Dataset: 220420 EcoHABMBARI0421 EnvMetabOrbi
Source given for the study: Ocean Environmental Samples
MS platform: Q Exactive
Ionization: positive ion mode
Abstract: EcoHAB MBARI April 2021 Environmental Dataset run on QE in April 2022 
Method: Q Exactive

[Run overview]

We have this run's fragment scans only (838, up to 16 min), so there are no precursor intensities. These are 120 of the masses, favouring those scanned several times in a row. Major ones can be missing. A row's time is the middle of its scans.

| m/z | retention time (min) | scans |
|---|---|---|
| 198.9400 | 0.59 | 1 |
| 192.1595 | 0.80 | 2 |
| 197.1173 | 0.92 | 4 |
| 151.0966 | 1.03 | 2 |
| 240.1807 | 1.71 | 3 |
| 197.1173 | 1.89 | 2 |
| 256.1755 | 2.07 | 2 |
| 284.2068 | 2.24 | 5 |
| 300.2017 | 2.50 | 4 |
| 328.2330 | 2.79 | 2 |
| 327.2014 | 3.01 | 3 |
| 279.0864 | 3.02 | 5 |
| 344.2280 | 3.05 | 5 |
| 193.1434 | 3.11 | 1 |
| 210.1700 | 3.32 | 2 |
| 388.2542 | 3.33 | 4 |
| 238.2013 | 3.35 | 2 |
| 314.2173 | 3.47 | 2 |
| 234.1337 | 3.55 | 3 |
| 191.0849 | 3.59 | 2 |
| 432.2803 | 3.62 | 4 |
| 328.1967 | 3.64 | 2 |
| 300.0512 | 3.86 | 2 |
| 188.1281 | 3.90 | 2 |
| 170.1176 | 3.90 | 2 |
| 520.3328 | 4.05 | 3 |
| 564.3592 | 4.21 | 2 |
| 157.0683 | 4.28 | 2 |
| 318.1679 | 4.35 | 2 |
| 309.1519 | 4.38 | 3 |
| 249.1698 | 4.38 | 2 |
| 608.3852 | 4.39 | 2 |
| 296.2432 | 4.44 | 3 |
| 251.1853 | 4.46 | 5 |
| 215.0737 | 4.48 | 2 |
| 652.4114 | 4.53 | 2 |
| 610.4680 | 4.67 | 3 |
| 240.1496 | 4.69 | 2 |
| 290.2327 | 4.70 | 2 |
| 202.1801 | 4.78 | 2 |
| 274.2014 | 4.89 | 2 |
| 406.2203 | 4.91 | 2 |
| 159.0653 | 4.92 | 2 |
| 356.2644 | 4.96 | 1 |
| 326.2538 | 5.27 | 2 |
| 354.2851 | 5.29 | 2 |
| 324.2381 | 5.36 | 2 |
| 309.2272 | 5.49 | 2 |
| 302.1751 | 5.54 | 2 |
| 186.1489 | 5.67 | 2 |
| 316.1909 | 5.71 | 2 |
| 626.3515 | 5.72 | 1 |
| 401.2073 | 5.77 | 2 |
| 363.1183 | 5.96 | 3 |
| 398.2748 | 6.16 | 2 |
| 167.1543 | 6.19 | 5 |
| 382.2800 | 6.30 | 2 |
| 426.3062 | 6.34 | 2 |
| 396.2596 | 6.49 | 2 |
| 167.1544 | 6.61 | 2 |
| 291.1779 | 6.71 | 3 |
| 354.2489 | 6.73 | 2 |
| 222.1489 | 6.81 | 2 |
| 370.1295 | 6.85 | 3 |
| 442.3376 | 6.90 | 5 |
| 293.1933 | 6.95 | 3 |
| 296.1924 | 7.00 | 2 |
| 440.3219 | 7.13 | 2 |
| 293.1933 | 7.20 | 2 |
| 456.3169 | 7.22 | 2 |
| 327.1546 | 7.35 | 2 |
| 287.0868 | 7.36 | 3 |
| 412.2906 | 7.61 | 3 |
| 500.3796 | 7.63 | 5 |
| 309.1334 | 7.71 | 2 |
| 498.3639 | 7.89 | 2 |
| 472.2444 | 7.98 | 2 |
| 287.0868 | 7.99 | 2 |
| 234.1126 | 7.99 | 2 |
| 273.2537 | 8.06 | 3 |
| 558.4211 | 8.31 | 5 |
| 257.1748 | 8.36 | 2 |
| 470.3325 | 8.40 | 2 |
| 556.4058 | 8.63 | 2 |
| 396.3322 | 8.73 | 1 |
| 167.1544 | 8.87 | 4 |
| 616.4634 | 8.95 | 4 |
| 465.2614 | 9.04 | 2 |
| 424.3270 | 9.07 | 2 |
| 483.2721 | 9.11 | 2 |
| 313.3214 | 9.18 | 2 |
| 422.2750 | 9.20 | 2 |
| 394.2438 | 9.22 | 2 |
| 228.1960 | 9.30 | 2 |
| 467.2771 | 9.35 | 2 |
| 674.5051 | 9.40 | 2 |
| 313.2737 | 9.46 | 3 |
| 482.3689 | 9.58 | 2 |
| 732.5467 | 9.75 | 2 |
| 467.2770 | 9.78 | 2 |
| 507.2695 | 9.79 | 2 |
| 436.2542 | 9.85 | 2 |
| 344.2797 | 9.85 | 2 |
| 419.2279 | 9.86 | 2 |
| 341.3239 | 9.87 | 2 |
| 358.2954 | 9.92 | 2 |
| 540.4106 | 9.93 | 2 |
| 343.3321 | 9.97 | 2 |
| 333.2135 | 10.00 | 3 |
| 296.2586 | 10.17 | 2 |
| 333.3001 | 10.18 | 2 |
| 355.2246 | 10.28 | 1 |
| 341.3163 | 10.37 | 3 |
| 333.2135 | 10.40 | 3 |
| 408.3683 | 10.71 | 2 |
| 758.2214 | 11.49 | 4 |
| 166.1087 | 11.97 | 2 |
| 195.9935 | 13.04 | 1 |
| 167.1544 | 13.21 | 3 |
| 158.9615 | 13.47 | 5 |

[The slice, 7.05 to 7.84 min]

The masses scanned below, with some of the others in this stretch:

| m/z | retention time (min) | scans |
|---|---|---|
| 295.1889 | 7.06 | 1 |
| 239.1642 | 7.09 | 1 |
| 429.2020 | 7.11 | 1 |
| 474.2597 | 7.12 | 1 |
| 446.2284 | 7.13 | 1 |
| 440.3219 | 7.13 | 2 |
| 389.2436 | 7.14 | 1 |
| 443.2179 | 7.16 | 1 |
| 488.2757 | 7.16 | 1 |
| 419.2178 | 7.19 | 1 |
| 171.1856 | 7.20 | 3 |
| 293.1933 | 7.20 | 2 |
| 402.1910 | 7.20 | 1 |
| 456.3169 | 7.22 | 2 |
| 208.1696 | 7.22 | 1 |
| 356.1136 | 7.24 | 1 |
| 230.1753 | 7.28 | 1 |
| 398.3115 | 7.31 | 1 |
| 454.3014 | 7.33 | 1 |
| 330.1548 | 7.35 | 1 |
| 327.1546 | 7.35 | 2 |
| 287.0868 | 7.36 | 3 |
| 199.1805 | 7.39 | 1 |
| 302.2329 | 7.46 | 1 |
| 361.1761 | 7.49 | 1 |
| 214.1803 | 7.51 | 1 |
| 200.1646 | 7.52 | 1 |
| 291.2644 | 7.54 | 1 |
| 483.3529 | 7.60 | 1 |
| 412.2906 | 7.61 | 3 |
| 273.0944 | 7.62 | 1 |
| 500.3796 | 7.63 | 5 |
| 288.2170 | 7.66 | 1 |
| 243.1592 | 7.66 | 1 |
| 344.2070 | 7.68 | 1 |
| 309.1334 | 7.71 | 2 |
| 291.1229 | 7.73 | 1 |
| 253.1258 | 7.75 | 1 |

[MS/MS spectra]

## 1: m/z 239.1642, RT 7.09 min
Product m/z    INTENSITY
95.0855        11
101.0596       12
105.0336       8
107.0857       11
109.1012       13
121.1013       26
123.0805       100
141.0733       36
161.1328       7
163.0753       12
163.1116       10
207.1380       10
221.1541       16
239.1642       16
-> Likely formula C14H22O3 ([M+H]+, ion C14H23O3+).
Annotated peaks: 239.1642: precursor; 221.1541: C14H21O2+ (H2O lost); 207.1380: C13H19O2+ (CH4O lost); 163.1116: C11H15O+ (C3H8O2 lost); 161.1328: C12H17+ (C2H6O3 lost); 123.0805: C8H11O+; 121.1013: C9H13+; 109.1012: C8H13+; 107.0857: C8H11+; 105.0336: C7H5O+; 101.0596: C5H9O2+; 95.0855: C7H11+

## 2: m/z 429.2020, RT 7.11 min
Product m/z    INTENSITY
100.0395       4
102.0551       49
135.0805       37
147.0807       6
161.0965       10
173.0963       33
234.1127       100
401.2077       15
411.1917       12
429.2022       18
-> Best ion formula, uncertain: C23H29N2O6+.
Annotated peaks: 429.2022: precursor; 411.1917: C23H27N2O5+ (H2O lost); 401.2077: C22H29N2O5+ (CO lost); 234.1127: C13H16NO3+; 173.0963: C12H13O+; 161.0965: C11H13O+; 147.0807: C10H11O+; 135.0805: C9H11O+; 102.0551: C4H8NO2+; 100.0395: C4H6NO2+

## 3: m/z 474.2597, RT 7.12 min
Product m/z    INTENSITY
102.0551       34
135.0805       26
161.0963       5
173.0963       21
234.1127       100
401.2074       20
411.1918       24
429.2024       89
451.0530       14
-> Best ion formula, uncertain: C25H36N3O6+. Likely class: Benzene and substituted derivatives.
Annotated peaks: 429.2024: C23H29N2O6+ (C2H7N lost); 411.1918: C23H27N2O5+; 401.2074: C22H29N2O5+ (C3H7NO lost); 234.1127: C13H16NO3+; 173.0963: C12H13O+; 161.0963: C11H13O+; 135.0805: C9H11O+; 102.0551: C4H8NO2+

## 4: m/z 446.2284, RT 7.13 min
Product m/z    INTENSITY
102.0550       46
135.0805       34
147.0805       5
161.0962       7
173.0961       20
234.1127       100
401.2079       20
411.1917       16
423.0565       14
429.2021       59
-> Composition C23H32N3O6+; not identified further.
Annotated peaks: 429.2021: C23H29N2O6+ (NH3 lost); 411.1917: C23H27N2O5+ (H2O + NH3 lost); 401.2079: C22H29N2O5+ (CH3NO lost); 234.1127: C13H16NO3+; 173.0961: C12H13O+; 161.0962: C11H13O+; 147.0805: C10H11O+; 135.0805: C9H11O+; 102.0550: C4H8NO2+

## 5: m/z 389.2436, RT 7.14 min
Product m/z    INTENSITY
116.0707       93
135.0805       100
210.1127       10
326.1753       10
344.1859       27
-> Likely formula C22H29NO4 ([M+NH4]+, ion C22H33N2O4+). Likely class: Benzene and substituted derivatives.
Annotated peaks: 344.1859: C20H26NO4+ (C2H7N lost); 326.1753: C20H24NO3+; 210.1127: C11H16NO3+; 135.0805: C9H11O+; 116.0707: C5H10NO2+

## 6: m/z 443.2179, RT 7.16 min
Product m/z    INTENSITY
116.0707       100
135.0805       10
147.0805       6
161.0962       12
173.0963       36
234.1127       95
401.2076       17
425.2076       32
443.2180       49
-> Composition C24H31N2O6+; not identified further. Likely class: Benzene and substituted derivatives.
Annotated peaks: 443.2180: precursor; 425.2076: C24H29N2O5+ (H2O lost); 401.2076: C22H29N2O5+ (C2H2O lost); 234.1127: C13H16NO3+; 173.0963: C12H13O+; 161.0962: C11H13O+; 147.0805: C10H11O+; 135.0805: C9H11O+; 116.0707: C5H10NO2+

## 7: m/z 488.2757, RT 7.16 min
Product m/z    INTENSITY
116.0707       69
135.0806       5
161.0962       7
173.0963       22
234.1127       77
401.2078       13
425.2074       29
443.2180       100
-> Likely formula C26H37N3O6 ([M+H]+, ion C26H38N3O6+). Likely class: Benzene and substituted derivatives.
Annotated peaks: 443.2180: C24H31N2O6+ (C2H7N lost); 425.2074: C24H29N2O5+; 401.2078: C22H29N2O5+ (C4H9NO lost); 234.1127: C13H16NO3+; 173.0963: C12H13O+; 161.0962: C11H13O+; 135.0806: C9H11O+; 116.0707: C5H10NO2+
Structure candidates for C26H37N3O6 [M+H]+, most likely first: CC(=O)NCC(O)COc1ccc(C(C)(C)c2ccc(OCC(O)CNC(=O)N(C)C)cc2)cc1 (in silico) (0.16); other (0.84)

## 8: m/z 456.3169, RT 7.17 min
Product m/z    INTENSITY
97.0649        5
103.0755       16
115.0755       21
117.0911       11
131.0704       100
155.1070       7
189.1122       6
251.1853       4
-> Likely formula C21H42O9 ([M+NH4]+, ion C21H46NO9+).
Annotated peaks: 251.1853: C12H27O5+; 189.1122: C9H17O4+; 155.1070: C9H15O2+; 131.0704: C6H11O3+; 117.0911: C6H13O2+; 115.0755: C6H11O2+; 103.0755: C5H11O2+; 97.0649: C6H9O+
Structure candidates for C21H42O9 [M+NH4]+, most likely first: CC(O)COC(C)COC(C)COC(C)COC(C)COC(C)COC(C)C(=O)O (in silico) (0.19); CC(O)COC(C)COC(C)COC(C)COC(C)COC(C)COCCC(=O)O (0.08); other (0.73)

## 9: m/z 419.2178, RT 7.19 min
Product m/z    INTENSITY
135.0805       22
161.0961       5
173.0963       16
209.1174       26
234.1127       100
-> Likely formula C22H27NO6 ([M+NH4]+, ion C22H31N2O6+).
Annotated peaks: 234.1127: C13H16NO3+; 209.1174: C12H17O3+; 173.0963: C12H13O+; 161.0961: C11H13O+; 135.0805: C9H11O+
Structure candidates for C22H27NO6 [M+NH4]+, most likely first: CC(C)(c1ccc(OCC(O)CO)cc1)c1ccc(OCC2CNC(=O)O2)cc1 (in silico) (0.19); other (0.81)

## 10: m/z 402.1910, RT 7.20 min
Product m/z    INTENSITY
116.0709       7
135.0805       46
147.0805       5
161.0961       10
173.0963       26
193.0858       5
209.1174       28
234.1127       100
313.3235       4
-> Appears at about the same time as scan 9, and the two masses fit one molecule, C22H27NO6, as [M+NH4]+ there and [M+H]+ here. So this ion is probably C22H28NO6+.
Annotated peaks: 234.1127: C13H16NO3+; 209.1174: C12H17O3+; 193.0858: C11H13O3+; 173.0963: C12H13O+; 161.0961: C11H13O+; 147.0805: C10H11O+; 135.0805: C9H11O+; 116.0709: C5H10NO2+
Structure candidates for C22H27NO6 [M+H]+, most likely first: CC(C)(c1ccc(OCC(O)CO)cc1)c1ccc(OCC2CNC(=O)O2)cc1 (in silico) (0.22); other (0.78)

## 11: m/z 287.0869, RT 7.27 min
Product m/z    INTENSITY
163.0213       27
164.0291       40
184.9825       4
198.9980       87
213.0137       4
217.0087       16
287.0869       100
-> Tentative formulas, best first: C13H20O3PS+, score 0.47.

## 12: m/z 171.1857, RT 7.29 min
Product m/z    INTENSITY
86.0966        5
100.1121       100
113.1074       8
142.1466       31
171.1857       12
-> Likely formula C10H22N2 ([M+H]+, ion C10H23N2+).
Annotated peaks: 171.1857: precursor; 113.1074: C6H13N2+ (C4H10 lost); 100.1121: C6H14N+ (C4H9N lost); 86.0966: C5H12N+ (C5H11N lost)
Structure candidates for C10H22N2 [M+H]+, most likely first: N,N,N',N'-tetraethylethene-1,2-diamine, CCN(C=CN(CC)CC)CC (0.17); other (0.83)

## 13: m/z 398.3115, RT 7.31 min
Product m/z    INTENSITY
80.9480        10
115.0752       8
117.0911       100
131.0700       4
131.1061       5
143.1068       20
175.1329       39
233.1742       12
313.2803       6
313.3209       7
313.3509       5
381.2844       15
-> Likely formula C19H40O7 ([M+NH4]+, ion C19H44NO7+).
Annotated peaks: 381.2844: C19H41O7+ (NH3 lost); 175.1329: C9H19O3+; 143.1068: C8H15O2+; 131.1061: C7H15O2+; 131.0700: C6H11O3+; 117.0911: C6H13O2+; 115.0752: C6H11O2+
Structure candidates for C19H40O7 [M+NH4]+, most likely first: COCC(C)OCC(C)OCC(C)OCC(C)OCC(C)OCC(C)O (0.24); COC(C)COC(C)COC(C)COC(C)COC(C)COC(C)CO (0.19); COCCCOCCCOCCCOCCCOCCCOCCCO (0.03); other (0.54)

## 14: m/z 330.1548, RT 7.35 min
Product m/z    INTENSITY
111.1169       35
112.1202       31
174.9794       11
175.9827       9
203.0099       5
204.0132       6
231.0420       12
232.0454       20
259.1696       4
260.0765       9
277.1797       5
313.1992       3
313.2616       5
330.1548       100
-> Small ions: 111.1169 C8H15+.

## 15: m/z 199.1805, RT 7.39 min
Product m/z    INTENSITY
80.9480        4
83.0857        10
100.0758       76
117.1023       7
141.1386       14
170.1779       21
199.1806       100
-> Likely formula C11H22N2O ([M+H]+, ion C11H23N2O+).
Annotated peaks: 199.1806: precursor; 141.1386: C8H17N2+ (C3H6O lost); 117.1023: C5H13N2O+ (C6H10 lost); 100.0758: C5H10NO+ (C6H13N lost); 83.0857: C6H11+

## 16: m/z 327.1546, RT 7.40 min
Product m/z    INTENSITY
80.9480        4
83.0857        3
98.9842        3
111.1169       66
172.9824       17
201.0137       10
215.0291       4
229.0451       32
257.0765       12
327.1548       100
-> Small ions: 111.1169 C8H15+. Tentative formulas, best first: C18H28ClOS+, score 0.09.

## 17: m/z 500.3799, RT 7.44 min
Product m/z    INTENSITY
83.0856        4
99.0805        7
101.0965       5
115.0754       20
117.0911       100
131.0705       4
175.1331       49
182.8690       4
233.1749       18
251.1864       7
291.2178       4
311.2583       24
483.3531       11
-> [M+NH4]+ of C24H50O9, probably PPG (8), CC(O)COC(C)COC(C)COC(C)COC(C)COC(C)COC(C)COC(C)CO. Likely class: Organooxygen compounds.
Annotated peaks: 483.3531: C24H51O9+ (NH3 lost); 251.1864: C12H27O5+; 233.1749: C12H25O4+; 175.1331: C9H19O3+; 131.0705: C6H11O3+; 117.0911: C6H13O2+; 115.0754: C6H11O2+; 101.0965: C6H13O+; 99.0805: C6H11O+; 83.0856: C6H11+
Structure candidates for C24H50O9 [M+NH4]+, most likely first: PPG (8), CC(O)COC(C)COC(C)COC(C)COC(C)COC(C)COC(C)COC(C)CO (0.76); OCCCOCCCOCCCOCCCOCCCOCCCOCCCOCCCO (0.05); CC(O)COC(C)COC(C)COC(C)COCC(C)OCC(C)OCC(C)OCC(C)O (0.04); other (0.15)

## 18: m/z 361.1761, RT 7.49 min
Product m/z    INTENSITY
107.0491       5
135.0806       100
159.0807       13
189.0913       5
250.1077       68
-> Composition C19H25N2O5+; not identified further.
Annotated peaks: 250.1077: C13H16NO4+; 189.0913: C12H13O2+; 159.0807: C11H11O+; 135.0806: C9H11O+; 107.0491: C7H7O+

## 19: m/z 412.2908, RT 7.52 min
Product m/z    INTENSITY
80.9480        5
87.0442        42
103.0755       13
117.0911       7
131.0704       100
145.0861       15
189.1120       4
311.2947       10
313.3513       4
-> Likely formula C19H38O8 ([M+NH4]+, ion C19H42NO8+). A better scan would help confirm this.
Annotated peaks: 189.1120: C9H17O4+; 145.0861: C7H13O3+; 131.0704: C6H11O3+; 117.0911: C6H13O2+; 103.0755: C5H11O2+; 87.0442: C4H7O2+

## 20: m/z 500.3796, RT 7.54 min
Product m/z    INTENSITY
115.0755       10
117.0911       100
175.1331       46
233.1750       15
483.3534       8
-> [M+NH4]+ of C24H50O9, probably PPG (8), CC(O)COC(C)COC(C)COC(C)COC(C)COC(C)COC(C)COC(C)CO. Likely class: Organooxygen compounds.
Annotated peaks: 483.3534: C24H51O9+ (NH3 lost); 233.1750: C12H25O4+; 175.1331: C9H19O3+; 117.0911: C6H13O2+; 115.0755: C6H11O2+
Structure candidates for C24H50O9 [M+NH4]+, most likely first: PPG (8), CC(O)COC(C)COC(C)COC(C)COC(C)COC(C)COC(C)COC(C)CO (0.77); OCCCOCCCOCCCOCCCOCCCOCCCOCCCOCCCO (0.05); CC(O)COC(C)COC(C)COC(C)COCC(C)OCC(C)OCC(C)OCC(C)O (0.04); other (0.14)

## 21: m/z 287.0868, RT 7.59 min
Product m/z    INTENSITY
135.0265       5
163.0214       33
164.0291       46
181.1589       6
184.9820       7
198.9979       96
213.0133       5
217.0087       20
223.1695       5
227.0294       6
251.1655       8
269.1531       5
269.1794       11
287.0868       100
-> Tentative formulas, best first: C13H20O3PS+, score 0.51. If right, neutral C13H19O3PS, [M+H]+. Assuming C13H20O3PS+: fragments: 217.0087 C8H10O3PS+, 135.0265 C8H7S+.

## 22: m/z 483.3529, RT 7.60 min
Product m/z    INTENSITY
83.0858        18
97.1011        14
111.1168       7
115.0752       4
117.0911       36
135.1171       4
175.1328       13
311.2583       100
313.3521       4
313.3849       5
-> Elutes with scan 17, and the two masses fit one molecule, C24H50O9, as [M+NH4]+ there and [M+H]+ here. So this ion is probably C24H51O9+.

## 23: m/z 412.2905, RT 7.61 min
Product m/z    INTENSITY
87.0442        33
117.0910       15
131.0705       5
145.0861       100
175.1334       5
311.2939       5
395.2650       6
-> Likely formula C19H38O8 ([M+NH4]+, ion C19H42NO8+).
Annotated peaks: 395.2650: C19H39O8+ (NH3 lost); 175.1334: C9H19O3+; 145.0861: C7H13O3+; 131.0705: C6H11O3+; 117.0910: C6H13O2+; 87.0442: C4H7O2+

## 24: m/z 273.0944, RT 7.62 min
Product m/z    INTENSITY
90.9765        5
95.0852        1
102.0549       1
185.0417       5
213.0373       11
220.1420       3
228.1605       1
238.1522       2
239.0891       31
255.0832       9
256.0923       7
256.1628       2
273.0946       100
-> Neutral losses: H2O to 255.0832. Tentative formulas, best first: C16H17O2S+, score 0.41.

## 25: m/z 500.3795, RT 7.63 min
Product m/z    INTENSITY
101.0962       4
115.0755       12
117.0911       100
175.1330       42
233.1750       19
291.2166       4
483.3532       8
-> [M+NH4]+ of C24H50O9, probably PPG (8), CC(O)COC(C)COC(C)COC(C)COC(C)COC(C)COC(C)COC(C)CO. Likely class: Organooxygen compounds.
Annotated peaks: 483.3532: C24H51O9+ (NH3 lost); 233.1750: C12H25O4+; 175.1330: C9H19O3+; 117.0911: C6H13O2+; 115.0755: C6H11O2+; 101.0962: C6H13O+
Structure candidates for C24H50O9 [M+NH4]+, most likely first: PPG (8), CC(O)COC(C)COC(C)COC(C)COC(C)COC(C)COC(C)COC(C)CO (0.77); OCCCOCCCOCCCOCCCOCCCOCCCOCCCOCCCO (0.05); CC(O)COC(C)COC(C)COC(C)COCC(C)OCC(C)OCC(C)OCC(C)O (0.04); other (0.14)

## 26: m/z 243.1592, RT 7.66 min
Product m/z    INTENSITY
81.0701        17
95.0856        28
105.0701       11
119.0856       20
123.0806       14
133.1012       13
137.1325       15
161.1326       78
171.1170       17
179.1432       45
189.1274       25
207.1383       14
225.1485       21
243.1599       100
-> Composition C13H23O4+; not identified further.
Annotated peaks: 243.1599: precursor; 225.1485: C13H21O3+ (H2O lost); 207.1383: C13H19O2+ (2 H2O lost); 189.1274: C13H17O+ (3 H2O lost); 179.1432: C12H19O+ (CH2O2 + H2O lost); 171.1170: C13H15+; 161.1326: C12H17+; 137.1325: C10H17+; 133.1012: C10H13+; 123.0806: C8H11O+; 119.0856: C9H11+; 105.0701: C8H9+; 95.0856: C7H11+; 81.0701: C6H9+

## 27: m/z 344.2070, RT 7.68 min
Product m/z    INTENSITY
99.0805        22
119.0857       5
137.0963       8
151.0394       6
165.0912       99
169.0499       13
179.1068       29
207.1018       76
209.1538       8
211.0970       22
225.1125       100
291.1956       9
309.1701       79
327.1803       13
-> Likely formula C17H26O6 ([M+NH4]+, ion C17H30NO6+).
Annotated peaks: 327.1803: C17H27O6+ (NH3 lost); 309.1701: C17H25O5+ (H2O + NH3 lost); 225.1125: C12H17O4+; 211.0970: C11H15O4+; 209.1538: C13H21O2+; 179.1068: C11H15O2+; 169.0499: C8H9O4+; 165.0912: C10H13O2+; 151.0394: C8H7O3+; 137.0963: C9H13O+; 119.0857: C9H11+; 99.0805: C6H11O+

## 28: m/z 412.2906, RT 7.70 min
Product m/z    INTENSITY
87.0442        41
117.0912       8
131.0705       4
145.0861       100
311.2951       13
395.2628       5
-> Likely formula C19H38O8 ([M+NH4]+, ion C19H42NO8+).
Annotated peaks: 145.0861: C7H13O3+; 131.0705: C6H11O3+; 117.0912: C6H13O2+; 87.0442: C4H7O2+

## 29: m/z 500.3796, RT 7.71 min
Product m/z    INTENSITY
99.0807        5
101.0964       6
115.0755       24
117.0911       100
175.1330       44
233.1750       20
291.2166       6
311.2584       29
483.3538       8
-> [M+NH4]+ of C24H50O9, probably PPG (8), CC(O)COC(C)COC(C)COC(C)COC(C)COC(C)COC(C)COC(C)CO.
Annotated peaks: 483.3538: C24H51O9+ (NH3 lost); 233.1750: C12H25O4+; 175.1330: C9H19O3+; 117.0911: C6H13O2+; 115.0755: C6H11O2+; 101.0964: C6H13O+; 99.0807: C6H11O+
Structure candidates for C24H50O9 [M+NH4]+, most likely first: PPG (8), CC(O)COC(C)COC(C)COC(C)COC(C)COC(C)COC(C)COC(C)CO (0.76); OCCCOCCCOCCCOCCCOCCCOCCCOCCCOCCCO (0.05); CC(O)COC(C)COC(C)COC(C)COCC(C)OCC(C)OCC(C)OCC(C)O (0.04); other (0.15)

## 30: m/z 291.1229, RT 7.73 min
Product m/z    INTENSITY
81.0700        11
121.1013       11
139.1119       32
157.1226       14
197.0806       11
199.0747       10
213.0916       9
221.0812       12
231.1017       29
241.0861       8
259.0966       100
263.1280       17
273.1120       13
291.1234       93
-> Composition C16H19O5+; not identified further.
Annotated peaks: 291.1234: precursor; 273.1120: C16H17O4+ (H2O lost); 263.1280: C15H19O4+ (CO lost); 259.0966: C15H15O4+ (CH4O lost); 241.0861: C15H13O3+; 231.1017: C14H15O3+ (C2H4O2 lost); 221.0812: C12H13O4+ (C4H6O lost); 213.0916: C14H13O2+ (C2H6O3 lost); 199.0747: C13H11O2+ (C3H8O3 lost); 197.0806: C10H13O4+ (C6H6O lost); 139.1119: C9H15O+; 121.1013: C9H13+; 81.0700: C6H9+

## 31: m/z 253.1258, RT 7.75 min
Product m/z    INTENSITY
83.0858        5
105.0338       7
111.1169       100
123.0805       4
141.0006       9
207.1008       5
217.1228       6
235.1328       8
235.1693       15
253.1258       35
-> Tentative formulas, best first: C14H21O2S+, score 0.56. Assuming C14H21O2S+: assigned ions: 217.1228 C14H17O2+, 141.0006 C6H5O2S+, 123.0805 C8H11O+, 111.1169 C8H15+, 105.0338 C7H5O+, 83.0858 C6H11+.

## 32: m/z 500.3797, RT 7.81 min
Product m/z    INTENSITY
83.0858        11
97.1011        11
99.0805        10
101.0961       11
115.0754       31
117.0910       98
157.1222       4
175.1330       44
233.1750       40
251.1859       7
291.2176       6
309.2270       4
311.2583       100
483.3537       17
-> Composition C24H54NO9+; not identified further.
Annotated peaks: 483.3537: C24H51O9+ (NH3 lost); 309.2270: C15H33O6+; 251.1859: C12H27O5+; 233.1750: C12H25O4+; 175.1330: C9H19O3+; 157.1222: C9H17O2+; 117.0910: C6H13O2+; 115.0754: C6H11O2+; 101.0961: C6H13O+; 99.0805: C6H11O+; 97.1011: C7H13+; 83.0858: C6H11+

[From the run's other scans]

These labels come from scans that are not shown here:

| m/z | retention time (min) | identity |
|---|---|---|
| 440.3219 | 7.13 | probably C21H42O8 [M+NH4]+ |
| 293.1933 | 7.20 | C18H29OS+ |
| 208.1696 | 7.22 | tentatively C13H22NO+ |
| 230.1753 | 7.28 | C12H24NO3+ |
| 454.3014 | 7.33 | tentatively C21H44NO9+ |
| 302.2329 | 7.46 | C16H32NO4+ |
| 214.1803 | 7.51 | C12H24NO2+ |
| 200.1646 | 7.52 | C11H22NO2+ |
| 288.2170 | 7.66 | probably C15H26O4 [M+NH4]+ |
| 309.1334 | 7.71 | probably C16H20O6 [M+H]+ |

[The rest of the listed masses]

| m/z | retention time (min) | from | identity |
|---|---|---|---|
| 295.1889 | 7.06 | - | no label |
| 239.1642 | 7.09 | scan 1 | probably C14H22O3 [M+H]+ |
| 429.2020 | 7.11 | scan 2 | tentatively C23H29N2O6+ |
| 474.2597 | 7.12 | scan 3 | tentatively C25H36N3O6+ |
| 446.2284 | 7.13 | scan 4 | C23H32N3O6+ |
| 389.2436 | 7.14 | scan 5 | probably C22H29NO4 [M+NH4]+ |
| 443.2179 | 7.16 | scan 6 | C24H31N2O6+ |
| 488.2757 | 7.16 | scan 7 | probably C26H37N3O6 [M+H]+ |
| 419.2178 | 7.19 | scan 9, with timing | probably [M+NH4]+ of the molecule that gives 402.1910 (C22H27NO6) |
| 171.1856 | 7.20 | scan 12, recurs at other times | probably C10H22N2 [M+H]+ (perhaps background, or a peak's tail) |
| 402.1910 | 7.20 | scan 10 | probably C22H27NO6 [M+H]+ |
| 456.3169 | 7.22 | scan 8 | probably C21H42O9 [M+NH4]+ |
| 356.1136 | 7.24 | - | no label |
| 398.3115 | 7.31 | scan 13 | probably C19H40O7 [M+NH4]+ |
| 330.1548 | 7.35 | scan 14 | no label |
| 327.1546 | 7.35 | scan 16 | no label |
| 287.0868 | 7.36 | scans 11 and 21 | no label |
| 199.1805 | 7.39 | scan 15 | probably C11H22N2O [M+H]+ |
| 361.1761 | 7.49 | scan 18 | C19H25N2O5+ |
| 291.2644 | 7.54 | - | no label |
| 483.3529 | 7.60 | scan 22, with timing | probably [M+H]+ of the molecule that gives 500.3796 (likely PPG (8)), usually a lab contaminant |
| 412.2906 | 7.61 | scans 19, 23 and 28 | probably C19H38O8 [M+NH4]+ |
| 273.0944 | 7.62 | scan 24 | no label |
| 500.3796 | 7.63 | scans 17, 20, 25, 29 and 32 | likely PPG (8), C24H50O9 [M+NH4]+, usually a lab contaminant |
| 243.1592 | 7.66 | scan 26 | C13H23O4+ |
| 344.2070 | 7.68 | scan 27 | probably C17H26O6 [M+NH4]+ |
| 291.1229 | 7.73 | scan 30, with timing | probably [M+H-H2O]+ of the molecule that gives 309.1334 (C16H20O6) |
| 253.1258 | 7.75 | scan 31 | no label |

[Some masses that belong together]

- At 7.20 min, 2 masses probably come from one molecule, C22H27NO6: 402.1910 [M+H]+ and 419.2178 [M+NH4]+.
- At 7.63 min, 2 masses probably come from one molecule, likely PPG (8) (C24H50O9), usually a lab contaminant: 500.3796 [M+NH4]+ and 483.3529 [M+H]+.
- At 7.71 min, 2 masses probably come from one molecule, C16H20O6: 309.1334 [M+H]+ and 291.1229 [M+H-H2O]+.